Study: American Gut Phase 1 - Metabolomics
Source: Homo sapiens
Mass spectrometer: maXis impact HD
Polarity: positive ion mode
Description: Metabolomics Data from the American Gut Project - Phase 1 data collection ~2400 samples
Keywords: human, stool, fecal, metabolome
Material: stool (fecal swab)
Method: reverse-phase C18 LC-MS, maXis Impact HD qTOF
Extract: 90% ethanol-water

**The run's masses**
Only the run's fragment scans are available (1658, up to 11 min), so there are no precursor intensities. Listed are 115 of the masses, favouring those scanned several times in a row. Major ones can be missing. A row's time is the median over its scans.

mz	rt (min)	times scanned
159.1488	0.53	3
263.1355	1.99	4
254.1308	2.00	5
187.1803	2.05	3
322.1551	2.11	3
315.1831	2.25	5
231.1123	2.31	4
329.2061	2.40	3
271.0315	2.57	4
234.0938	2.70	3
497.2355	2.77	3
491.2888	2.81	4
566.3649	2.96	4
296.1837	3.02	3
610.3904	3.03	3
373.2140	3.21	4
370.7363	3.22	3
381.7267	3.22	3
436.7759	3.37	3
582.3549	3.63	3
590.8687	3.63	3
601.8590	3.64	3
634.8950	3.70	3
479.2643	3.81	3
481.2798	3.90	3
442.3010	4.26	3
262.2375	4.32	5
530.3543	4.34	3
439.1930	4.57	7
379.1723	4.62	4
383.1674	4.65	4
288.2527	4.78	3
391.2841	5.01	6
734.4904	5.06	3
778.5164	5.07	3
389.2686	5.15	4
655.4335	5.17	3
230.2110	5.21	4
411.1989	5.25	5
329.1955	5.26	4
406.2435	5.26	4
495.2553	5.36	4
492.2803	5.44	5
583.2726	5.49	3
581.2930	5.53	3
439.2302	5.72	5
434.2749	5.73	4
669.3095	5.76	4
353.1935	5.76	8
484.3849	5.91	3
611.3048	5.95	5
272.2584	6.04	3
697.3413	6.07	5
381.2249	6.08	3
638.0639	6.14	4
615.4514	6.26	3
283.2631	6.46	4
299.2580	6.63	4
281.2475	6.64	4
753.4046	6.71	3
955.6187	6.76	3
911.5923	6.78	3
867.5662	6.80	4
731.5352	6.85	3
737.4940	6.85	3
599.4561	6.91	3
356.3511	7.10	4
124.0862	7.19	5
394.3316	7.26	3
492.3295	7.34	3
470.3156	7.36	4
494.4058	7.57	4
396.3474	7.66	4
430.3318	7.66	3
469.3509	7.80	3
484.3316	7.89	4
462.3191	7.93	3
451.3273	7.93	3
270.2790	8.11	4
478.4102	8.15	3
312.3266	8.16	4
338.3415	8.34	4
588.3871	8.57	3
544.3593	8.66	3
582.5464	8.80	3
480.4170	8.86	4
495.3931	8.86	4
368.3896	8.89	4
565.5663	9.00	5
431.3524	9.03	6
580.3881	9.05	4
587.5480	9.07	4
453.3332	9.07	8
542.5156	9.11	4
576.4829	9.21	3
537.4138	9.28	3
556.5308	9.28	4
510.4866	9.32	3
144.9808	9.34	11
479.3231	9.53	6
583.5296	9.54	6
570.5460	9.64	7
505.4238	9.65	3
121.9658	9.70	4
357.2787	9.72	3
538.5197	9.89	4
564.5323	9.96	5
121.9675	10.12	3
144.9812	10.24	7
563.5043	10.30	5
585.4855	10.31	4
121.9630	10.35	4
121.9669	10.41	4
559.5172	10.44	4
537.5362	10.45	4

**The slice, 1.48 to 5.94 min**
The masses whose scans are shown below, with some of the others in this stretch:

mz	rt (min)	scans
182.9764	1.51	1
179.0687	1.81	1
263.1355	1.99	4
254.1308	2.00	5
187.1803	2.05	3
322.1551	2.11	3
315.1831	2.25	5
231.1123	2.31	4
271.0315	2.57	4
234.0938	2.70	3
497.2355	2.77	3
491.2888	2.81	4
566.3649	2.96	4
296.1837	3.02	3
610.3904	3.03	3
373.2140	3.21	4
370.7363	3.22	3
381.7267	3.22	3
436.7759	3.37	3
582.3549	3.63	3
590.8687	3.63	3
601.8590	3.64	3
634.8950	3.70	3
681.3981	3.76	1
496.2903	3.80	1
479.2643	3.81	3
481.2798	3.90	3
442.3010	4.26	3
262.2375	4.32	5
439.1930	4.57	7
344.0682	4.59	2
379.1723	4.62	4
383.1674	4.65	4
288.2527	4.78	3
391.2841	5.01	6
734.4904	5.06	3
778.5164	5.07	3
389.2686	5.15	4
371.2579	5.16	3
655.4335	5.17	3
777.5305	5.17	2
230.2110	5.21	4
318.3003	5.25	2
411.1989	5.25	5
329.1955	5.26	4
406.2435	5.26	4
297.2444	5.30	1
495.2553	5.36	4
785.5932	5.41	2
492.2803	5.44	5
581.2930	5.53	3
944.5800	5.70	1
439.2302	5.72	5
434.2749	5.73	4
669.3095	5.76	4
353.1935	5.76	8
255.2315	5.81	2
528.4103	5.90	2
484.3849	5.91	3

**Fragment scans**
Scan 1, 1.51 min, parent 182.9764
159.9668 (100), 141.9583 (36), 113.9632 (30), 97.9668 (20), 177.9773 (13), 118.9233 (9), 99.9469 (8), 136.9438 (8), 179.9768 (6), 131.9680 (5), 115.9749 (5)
Likely inorganic or metal-containing ion. Confidence 0.80.

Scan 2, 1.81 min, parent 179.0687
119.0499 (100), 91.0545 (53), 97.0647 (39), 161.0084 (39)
Tentative composition C8H12NaO3+. This scan alone may not settle the call. Confidence 0.79.
Assigned peaks: 91.0545: C7H7+; 97.0647: C6H9O+ (loss of C2H3NaO2); 119.0499: C8H7O+

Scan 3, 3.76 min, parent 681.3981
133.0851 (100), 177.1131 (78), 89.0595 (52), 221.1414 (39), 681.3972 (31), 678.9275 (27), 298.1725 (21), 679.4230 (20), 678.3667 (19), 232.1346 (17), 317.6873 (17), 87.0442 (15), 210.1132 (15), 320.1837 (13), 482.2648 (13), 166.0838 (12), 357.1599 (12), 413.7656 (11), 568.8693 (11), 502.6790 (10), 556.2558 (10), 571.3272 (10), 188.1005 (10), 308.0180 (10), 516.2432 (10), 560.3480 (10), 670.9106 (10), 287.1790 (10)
By mass alone: 89.0595 C4H9O2+, 87.0442 C4H7O2+. Often a marker: 89.0595 (polyethylene glycol unit); isomers are possible.

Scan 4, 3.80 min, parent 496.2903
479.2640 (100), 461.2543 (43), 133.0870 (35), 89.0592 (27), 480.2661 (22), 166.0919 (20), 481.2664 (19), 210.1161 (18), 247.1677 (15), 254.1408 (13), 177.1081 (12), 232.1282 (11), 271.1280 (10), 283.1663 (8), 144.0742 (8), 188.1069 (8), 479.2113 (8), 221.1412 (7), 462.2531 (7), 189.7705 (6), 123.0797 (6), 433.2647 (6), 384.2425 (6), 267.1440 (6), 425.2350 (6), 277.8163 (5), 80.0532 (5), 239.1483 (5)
Tentative composition C26H42NO8+. Another ion of the same compound would help confirm this. Confidence 0.84.
Assigned peaks: 89.0592: C4H9O2+; 123.0797: C8H11O+; 188.1069: C12H14NO+; 239.1483: C10H23O6+; 247.1677: C16H23O2+; 267.1440: C11H23O7+; 461.2543: C26H37O7+ (loss of H2O + NH3); 479.2640: C26H39O8+ (loss of NH3)

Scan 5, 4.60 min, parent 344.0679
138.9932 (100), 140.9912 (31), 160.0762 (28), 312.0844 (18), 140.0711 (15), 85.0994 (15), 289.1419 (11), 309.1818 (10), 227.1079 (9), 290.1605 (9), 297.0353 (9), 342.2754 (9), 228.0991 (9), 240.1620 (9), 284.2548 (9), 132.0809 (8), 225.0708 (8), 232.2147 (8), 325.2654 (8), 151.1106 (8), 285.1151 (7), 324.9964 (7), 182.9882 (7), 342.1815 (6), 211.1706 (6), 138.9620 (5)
Tentative composition C18H15ClNO4+.

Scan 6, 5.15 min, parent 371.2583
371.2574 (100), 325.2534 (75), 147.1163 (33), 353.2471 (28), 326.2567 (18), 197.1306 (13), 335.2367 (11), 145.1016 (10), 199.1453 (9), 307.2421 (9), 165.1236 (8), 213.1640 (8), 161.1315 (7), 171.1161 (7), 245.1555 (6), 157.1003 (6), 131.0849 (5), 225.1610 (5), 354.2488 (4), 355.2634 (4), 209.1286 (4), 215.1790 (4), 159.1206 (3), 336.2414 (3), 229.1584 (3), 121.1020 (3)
Ion formula C24H35O3+; adduct and structure open. Confidence 1.00. Class: Steroids and steroid derivatives.
Assigned peaks: 121.1020: C9H13+; 131.0849: C10H11+; 145.1016: C11H13+; 147.1163: C11H15+; 157.1003: C12H13+; 161.1315: C12H17+; 171.1161: C13H15+; 213.1640: C16H21+; 215.1790: C16H23+; 229.1584: C16H21O+; 307.2421: C23H31+ (loss of CH2O2 + H2O); 325.2534: C23H33O+ (loss of CH2O2); 335.2367: C24H31O+ (loss of 2 H2O); 353.2471: C24H33O2+ (loss of H2O); 371.2574: C24H35O3+ (precursor)

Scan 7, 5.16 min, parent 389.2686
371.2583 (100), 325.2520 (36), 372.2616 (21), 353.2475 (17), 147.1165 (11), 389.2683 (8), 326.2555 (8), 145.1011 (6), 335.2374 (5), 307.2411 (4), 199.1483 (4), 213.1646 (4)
Ion formula C24H37O4+; adduct and structure open. Confidence 1.00. Class: Steroids and steroid derivatives.
Assigned peaks: 145.1011: C11H13+; 147.1165: C11H15+; 199.1483: C15H19+; 213.1646: C16H21+; 307.2411: C23H31+; 325.2520: C23H33O+ (loss of CH2O2 + H2O); 335.2374: C24H31O+ (loss of 3 H2O); 353.2475: C24H33O2+ (loss of 2 H2O); 371.2583: C24H35O3+ (loss of H2O); 389.2683: C24H37O4+ (precursor)

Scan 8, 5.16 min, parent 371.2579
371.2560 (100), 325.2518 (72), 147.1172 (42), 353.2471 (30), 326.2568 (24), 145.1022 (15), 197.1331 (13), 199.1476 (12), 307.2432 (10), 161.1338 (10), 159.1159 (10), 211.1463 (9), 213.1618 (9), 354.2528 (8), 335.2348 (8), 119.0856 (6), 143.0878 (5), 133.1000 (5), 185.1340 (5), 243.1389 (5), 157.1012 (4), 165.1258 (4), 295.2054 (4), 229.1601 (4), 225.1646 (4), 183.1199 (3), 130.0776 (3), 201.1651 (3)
Ion formula C24H35O3+; adduct and structure open. Confidence 1.00. Class: Steroids and steroid derivatives.
Assigned peaks: 119.0856: C9H11+; 133.1000: C10H13+; 147.1172: C11H15+; 157.1012: C12H13+; 159.1159: C12H15+; 197.1331: C15H17+; 199.1476: C15H19+; 225.1646: C17H21+; 243.1389: C16H19O2+; 295.2054: C21H27O+ (loss of C3H8O2); 307.2432: C23H31+ (loss of CH2O2 + H2O); 325.2518: C23H33O+ (loss of CH2O2); 335.2348: C24H31O+ (loss of 2 H2O); 353.2471: C24H33O2+ (loss of H2O); 371.2560: C24H35O3+ (precursor)

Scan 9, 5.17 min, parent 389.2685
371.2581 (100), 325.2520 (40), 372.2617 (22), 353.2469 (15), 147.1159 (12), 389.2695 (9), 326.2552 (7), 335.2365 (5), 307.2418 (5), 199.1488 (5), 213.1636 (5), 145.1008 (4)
Ion formula C24H37O4+; adduct and structure open. Confidence 1.00. Class: Steroids and steroid derivatives.
Assigned peaks: 145.1008: C11H13+; 147.1159: C11H15+; 199.1488: C15H19+; 213.1636: C16H21+; 307.2418: C23H31+; 325.2520: C23H33O+ (loss of CH2O2 + H2O); 335.2365: C24H31O+ (loss of 3 H2O); 353.2469: C24H33O2+ (loss of 2 H2O); 371.2581: C24H35O3+ (loss of H2O); 389.2695: C24H37O4+ (precursor)

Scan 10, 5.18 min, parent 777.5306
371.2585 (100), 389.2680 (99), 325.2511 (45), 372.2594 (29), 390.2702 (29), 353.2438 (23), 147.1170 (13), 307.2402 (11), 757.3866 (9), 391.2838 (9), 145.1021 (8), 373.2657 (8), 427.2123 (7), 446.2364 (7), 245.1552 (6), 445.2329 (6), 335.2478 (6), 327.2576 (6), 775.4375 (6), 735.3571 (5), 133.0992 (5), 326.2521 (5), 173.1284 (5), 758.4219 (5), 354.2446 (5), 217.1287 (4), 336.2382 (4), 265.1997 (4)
Ion formula C48H73O8+; adduct and structure open. Confidence 1.00. Class: Steroids and steroid derivatives.
Assigned peaks: 147.1170: C11H15+; 265.1997: C13H29O5+; 307.2402: C23H31+; 325.2511: C23H33O+; 371.2585: C24H35O3+; 389.2680: C24H37O4+; 391.2838: C24H39O4+; 427.2123: C25H31O6+

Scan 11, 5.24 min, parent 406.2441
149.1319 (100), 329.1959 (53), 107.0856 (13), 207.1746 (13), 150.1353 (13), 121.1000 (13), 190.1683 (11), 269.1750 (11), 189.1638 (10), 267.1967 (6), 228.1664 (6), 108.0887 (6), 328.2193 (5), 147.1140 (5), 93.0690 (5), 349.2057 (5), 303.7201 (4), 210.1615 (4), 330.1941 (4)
Likely formula C19H32O8 ([M+NH4]+, ion C19H36NO8+). Confidence 0.95. Class: Carboxylic acids and derivatives.
Assigned peaks: 93.0690: C7H9+; 107.0856: C8H11+; 121.1000: C9H13+; 149.1319: C11H17+; 189.1638: C14H21+; 207.1746: C14H23O+; 269.1750: C15H25O4+; 329.1959: C17H29O6+ (loss of C2H7NO2)

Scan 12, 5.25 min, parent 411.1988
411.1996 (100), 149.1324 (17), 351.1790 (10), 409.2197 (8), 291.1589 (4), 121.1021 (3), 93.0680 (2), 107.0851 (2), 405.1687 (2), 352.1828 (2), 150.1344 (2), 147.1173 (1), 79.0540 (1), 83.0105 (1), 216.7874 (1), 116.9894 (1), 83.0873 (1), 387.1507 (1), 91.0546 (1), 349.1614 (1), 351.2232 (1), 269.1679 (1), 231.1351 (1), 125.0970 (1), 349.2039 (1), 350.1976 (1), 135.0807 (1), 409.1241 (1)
Comes out with scan 11, and together they fit one molecule, C19H32O8, as [M+NH4]+ there and [M+Na]+ here. So this ion is probably C19H32NaO8+.
Assigned peaks: 79.0540: C6H7+; 83.0105: C2H4NaO2+; 91.0546: C7H7+; 107.0851: C8H11+; 135.0807: C9H11O+; 147.1173: C11H15+; 149.1324: C11H17+; 231.1351: C13H20NaO2+; 291.1589: C17H23O4+; 349.1614: C17H26NaO6+ (loss of C2H6O2); 411.1996: C19H32NaO8+ (precursor)

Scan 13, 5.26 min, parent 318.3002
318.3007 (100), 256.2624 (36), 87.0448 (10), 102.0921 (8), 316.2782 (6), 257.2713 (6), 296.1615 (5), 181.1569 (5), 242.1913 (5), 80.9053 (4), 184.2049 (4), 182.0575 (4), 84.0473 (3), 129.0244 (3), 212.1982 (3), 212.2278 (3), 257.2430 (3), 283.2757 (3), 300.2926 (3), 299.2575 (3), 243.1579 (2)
Ion formula C18H40NO3+; adduct and structure open. Confidence 0.95. Class: Organonitrogen compounds.
Assigned peaks: 87.0448: C4H7O2+; 102.0921: C5H12NO+; 184.2049: C12H26N+; 256.2624: C16H34NO+ (loss of C2H6O2); 318.3007: C18H40NO3+ (precursor)

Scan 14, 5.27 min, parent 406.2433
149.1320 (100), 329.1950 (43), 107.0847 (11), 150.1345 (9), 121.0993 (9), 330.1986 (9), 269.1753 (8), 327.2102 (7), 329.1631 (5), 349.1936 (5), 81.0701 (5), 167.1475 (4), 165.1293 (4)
Likely formula C19H32O8 ([M+NH4]+, ion C19H36NO8+). Confidence 0.96. Class: Carboxylic acids and derivatives.
Assigned peaks: 81.0701: C6H9+; 107.0847: C8H11+; 149.1320: C11H17+; 269.1753: C15H25O4+; 329.1950: C17H29O6+ (loss of C2H7NO2)

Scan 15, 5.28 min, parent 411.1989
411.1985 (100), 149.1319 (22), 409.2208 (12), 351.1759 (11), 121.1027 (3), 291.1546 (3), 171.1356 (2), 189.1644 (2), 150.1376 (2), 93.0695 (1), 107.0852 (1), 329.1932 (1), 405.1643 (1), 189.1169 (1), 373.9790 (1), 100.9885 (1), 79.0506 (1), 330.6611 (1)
Comes out with scan 11, and the two masses fit one molecule, C19H32O8, as [M+NH4]+ there and [M+Na]+ here. So this ion is probably C19H32NaO8+.
Assigned peaks: 93.0695: C7H9+; 107.0852: C8H11+; 149.1319: C11H17+; 189.1644: C14H21+; 291.1546: C15H24NaO4+; 351.1759: C17H28NaO6+ (loss of C2H4O2); 411.1985: C19H32NaO8+ (precursor)

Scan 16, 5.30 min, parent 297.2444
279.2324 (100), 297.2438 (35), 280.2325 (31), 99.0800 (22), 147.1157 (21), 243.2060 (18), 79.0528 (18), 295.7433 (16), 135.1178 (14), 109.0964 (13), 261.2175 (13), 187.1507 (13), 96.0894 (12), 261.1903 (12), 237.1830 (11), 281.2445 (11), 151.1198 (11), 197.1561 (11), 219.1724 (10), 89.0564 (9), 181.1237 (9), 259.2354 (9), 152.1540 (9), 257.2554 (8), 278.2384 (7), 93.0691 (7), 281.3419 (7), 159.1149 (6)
Ion formula C18H33O3+; adduct and structure open. This scan alone may not settle the call.

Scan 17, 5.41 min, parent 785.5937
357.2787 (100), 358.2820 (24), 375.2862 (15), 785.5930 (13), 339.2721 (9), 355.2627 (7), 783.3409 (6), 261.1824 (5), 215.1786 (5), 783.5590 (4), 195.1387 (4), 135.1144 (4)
Ion formula C48H81O8+; adduct and structure open. Confidence 1.00. Class: Steroids and steroid derivatives.
Assigned peaks: 195.1387: C12H19O2+; 215.1786: C16H23+; 355.2627: C24H35O2+; 357.2787: C24H37O2+; 785.5930: C48H81O8+ (precursor)

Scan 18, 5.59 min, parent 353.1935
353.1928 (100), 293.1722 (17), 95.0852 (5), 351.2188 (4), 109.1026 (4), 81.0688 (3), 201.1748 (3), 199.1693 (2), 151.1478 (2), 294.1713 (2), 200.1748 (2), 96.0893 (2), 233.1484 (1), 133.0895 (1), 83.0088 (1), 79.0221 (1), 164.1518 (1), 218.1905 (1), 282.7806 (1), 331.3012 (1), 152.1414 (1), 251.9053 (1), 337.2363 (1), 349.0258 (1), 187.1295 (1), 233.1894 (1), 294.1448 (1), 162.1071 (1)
Ion formula C17H30NaO6+; adduct and structure open. Confidence 0.92.
Assigned peaks: 81.0688: C6H9+; 95.0852: C7H11+; 151.1478: C11H19+; 199.1693: C12H23O2+; 233.1894: C16H25O+; 293.1722: C15H26NaO4+ (loss of C2H4O2); 353.1928: C17H30NaO6+ (precursor)

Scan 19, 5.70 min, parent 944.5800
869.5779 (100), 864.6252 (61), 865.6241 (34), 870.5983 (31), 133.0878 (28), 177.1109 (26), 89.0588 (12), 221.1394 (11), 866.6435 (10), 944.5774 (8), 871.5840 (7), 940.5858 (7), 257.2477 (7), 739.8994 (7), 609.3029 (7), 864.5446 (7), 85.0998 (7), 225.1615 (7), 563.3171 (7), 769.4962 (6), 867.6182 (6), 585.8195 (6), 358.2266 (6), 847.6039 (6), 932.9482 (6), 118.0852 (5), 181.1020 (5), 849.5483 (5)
Precursor loses SO3 to 864.6252. By mass alone: 118.0852 C5H12NO2+, 89.0588 C4H9O2+.

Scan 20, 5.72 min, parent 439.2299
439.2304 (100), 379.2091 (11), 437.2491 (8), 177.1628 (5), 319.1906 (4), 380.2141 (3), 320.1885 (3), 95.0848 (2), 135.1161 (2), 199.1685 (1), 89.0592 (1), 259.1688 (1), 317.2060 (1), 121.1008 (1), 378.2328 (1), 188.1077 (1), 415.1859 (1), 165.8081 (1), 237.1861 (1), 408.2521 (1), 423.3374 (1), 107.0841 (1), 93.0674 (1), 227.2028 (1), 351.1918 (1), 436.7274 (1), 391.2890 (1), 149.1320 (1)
Likely formula C21H36O8 ([M+Na]+, ion C21H36NaO8+). Confidence 0.95. Class: Carboxylic acids and derivatives.
Assigned peaks: 89.0592: C4H9O2+; 95.0848: C7H11+; 121.1008: C9H13+; 135.1161: C10H15+; 149.1320: C11H17+; 177.1628: C13H21+; 199.1685: C12H23O2+; 319.1906: C19H27O4+; 379.2091: C19H32NaO6+ (loss of C2H4O2); 439.2304: C21H36NaO8+ (precursor)

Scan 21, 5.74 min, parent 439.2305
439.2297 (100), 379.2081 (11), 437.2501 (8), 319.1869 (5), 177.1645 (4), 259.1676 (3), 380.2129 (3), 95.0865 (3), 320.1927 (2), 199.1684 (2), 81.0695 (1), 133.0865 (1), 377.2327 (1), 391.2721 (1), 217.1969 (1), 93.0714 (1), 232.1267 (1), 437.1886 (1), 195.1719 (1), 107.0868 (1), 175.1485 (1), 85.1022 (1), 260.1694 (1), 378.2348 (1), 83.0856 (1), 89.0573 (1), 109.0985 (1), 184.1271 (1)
Likely formula C21H36O8 ([M+Na]+, ion C21H36NaO8+). Confidence 0.94. Class: Carboxylic acids and derivatives.
Assigned peaks: 81.0695: C6H9+; 83.0856: C6H11+; 133.0865: C6H13O3+; 175.1485: C13H19+; 177.1645: C13H21+; 195.1719: C11H24NaO+; 199.1684: C12H23O2+; 259.1676: C15H24NaO2+; 319.1869: C17H28NaO4+; 379.2081: C19H32NaO6+ (loss of C2H4O2); 439.2297: C21H36NaO8+ (precursor)

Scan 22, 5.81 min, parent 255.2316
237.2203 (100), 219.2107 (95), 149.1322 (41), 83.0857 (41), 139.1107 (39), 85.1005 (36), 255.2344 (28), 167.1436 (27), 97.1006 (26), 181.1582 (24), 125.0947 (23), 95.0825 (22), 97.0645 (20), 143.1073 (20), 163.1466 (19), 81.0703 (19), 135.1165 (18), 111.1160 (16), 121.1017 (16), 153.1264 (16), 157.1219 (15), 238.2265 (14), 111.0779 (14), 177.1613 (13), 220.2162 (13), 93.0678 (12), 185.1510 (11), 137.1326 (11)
Ion formula C16H31O2+; adduct and structure open. Confidence 1.00.
Assigned peaks: 81.0703: C6H9+; 83.0857: C6H11+; 85.1005: C6H13+; 97.0645: C6H9O+; 97.1006: C7H13+; 111.1160: C8H15+; 121.1017: C9H13+; 135.1165: C10H15+; 137.1326: C10H17+; 139.1107: C9H15O+; 143.1073: C8H15O2+; 153.1264: C10H17O+; 157.1219: C9H17O2+ (loss of C7H14); 167.1436: C11H19O+ (loss of C5H12O); 181.1582: C12H21O+ (loss of C4H10O); 219.2107: C16H27+ (loss of 2 H2O); 237.2203: C16H29O+ (loss of H2O); 255.2344: C16H31O2+ (precursor)

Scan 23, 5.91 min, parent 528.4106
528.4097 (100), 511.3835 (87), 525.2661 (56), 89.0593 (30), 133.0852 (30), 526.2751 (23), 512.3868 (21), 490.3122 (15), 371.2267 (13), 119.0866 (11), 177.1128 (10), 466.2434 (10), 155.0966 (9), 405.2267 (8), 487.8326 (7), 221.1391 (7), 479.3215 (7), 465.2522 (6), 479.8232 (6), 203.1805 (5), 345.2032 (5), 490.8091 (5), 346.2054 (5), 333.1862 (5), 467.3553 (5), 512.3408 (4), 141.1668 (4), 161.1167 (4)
Likely formula C26H54O9 ([M+NH4]+, ion C26H58NO9+). Confidence 0.96. Class: Organooxygen compounds.
Ranked candidates for C26H54O9 [M+NH4]+: 45% CCCCCCCCCCOCCOCCOCCOCCOCCOCCOCCOCCO; 5% CC(C)CCCCCCCOCCOCCOCCOCCOCCOCCOCCOCCO; 4% CCCCCC(CCC)COCCOCCOCCOCCOCCOCCOCCOCCO; 46% something else
Assigned peaks: 89.0593: C4H9O2+; 133.0852: C6H13O3+; 161.1167: C8H17O3+; 177.1128: C8H17O4+; 221.1391: C10H21O5+; 371.2267: C16H35O9+; 467.3553: C24H51O8+ (loss of C2H7NO); 511.3835: C26H55O9+ (loss of NH3); 528.4097: C26H58NO9+ (precursor)

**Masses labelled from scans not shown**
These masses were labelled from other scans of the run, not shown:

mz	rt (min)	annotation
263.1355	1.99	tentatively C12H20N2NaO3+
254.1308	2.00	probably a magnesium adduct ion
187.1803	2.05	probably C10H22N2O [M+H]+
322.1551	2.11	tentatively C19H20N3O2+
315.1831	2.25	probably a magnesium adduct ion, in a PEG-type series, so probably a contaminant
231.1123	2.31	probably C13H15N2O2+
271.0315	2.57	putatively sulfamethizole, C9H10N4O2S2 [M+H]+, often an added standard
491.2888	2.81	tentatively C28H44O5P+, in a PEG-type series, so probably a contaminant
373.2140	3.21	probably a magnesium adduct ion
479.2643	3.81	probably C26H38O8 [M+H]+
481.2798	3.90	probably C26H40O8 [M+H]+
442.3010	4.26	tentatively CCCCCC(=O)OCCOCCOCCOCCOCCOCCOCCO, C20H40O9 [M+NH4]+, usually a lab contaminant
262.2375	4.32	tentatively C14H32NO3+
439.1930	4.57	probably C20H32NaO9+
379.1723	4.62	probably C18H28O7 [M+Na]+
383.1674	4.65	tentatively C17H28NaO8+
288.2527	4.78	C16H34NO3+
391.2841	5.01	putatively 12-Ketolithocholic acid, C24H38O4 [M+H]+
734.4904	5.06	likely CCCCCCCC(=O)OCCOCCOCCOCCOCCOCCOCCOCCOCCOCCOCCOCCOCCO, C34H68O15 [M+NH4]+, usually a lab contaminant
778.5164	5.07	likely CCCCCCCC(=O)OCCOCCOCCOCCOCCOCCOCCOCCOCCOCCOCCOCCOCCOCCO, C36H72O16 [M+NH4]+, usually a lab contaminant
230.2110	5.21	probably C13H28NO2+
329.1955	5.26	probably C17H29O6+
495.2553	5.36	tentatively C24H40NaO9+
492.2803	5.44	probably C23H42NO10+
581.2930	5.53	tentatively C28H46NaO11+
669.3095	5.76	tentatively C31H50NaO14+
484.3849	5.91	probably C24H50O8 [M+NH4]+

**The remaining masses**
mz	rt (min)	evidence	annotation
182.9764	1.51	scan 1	probably an inorganic or metal-containing ion
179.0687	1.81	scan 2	tentatively C8H12NaO3+
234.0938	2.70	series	likely a PEG-type polymer or detergent, one of a series 44.026 Da apart in neutral mass
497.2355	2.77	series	likely a PEG-type polymer or detergent, one of a series 44.026 Da apart in neutral mass
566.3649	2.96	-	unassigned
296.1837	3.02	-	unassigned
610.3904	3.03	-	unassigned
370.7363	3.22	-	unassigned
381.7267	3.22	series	likely a PEG-type polymer or detergent, one of a series 44.026 Da apart in neutral mass
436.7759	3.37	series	likely a PEG-type polymer or detergent, one of a series 44.026 Da apart in neutral mass
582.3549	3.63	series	likely a PEG-type polymer or detergent, one of a series 44.026 Da apart in neutral mass
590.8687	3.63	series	likely a PEG-type polymer or detergent, one of a series 44.026 Da apart in neutral mass
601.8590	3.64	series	likely a PEG-type polymer or detergent, one of a series 44.026 Da apart in neutral mass
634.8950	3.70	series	likely a PEG-type polymer or detergent, one of a series 44.026 Da apart in neutral mass
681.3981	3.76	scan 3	unassigned
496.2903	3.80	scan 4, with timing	probably [M+NH4]+ of the molecule that gives 479.2643 (C26H38O8)
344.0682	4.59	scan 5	tentatively C18H15ClNO4+
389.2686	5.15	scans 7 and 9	C24H37O4+
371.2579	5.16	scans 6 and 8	C24H35O3+
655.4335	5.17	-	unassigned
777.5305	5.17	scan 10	C48H73O8+
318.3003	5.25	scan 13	C18H40NO3+
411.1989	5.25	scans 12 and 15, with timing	probably [M+Na]+ of the molecule that gives 406.2435 (C19H32O8)
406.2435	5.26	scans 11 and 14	probably C19H32O8 [M+NH4]+
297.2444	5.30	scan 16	probably C18H33O3+
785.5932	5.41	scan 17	C48H81O8+
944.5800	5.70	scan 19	unassigned
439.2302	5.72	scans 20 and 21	probably C21H36O8 [M+Na]+
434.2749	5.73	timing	probably [M+NH4]+ of the molecule that gives 439.2302 (C21H36O8)
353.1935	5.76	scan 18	C17H30NaO6+
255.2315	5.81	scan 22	C16H31O2+
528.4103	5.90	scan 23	probably C26H54O9 [M+NH4]+

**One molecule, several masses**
- At 3.81 min, 2 masses probably come from one molecule, C26H38O8: 479.2643 [M+H]+ and 496.2903 [M+NH4]+.
- At 5.26 min, 2 masses probably come from one molecule, C19H32O8: 406.2435 [M+NH4]+ and 411.1989 [M+Na]+.
- At 5.72 min, 2 masses probably come from one molecule, C21H36O8: 439.2302 [M+Na]+ and 434.2749 [M+NH4]+.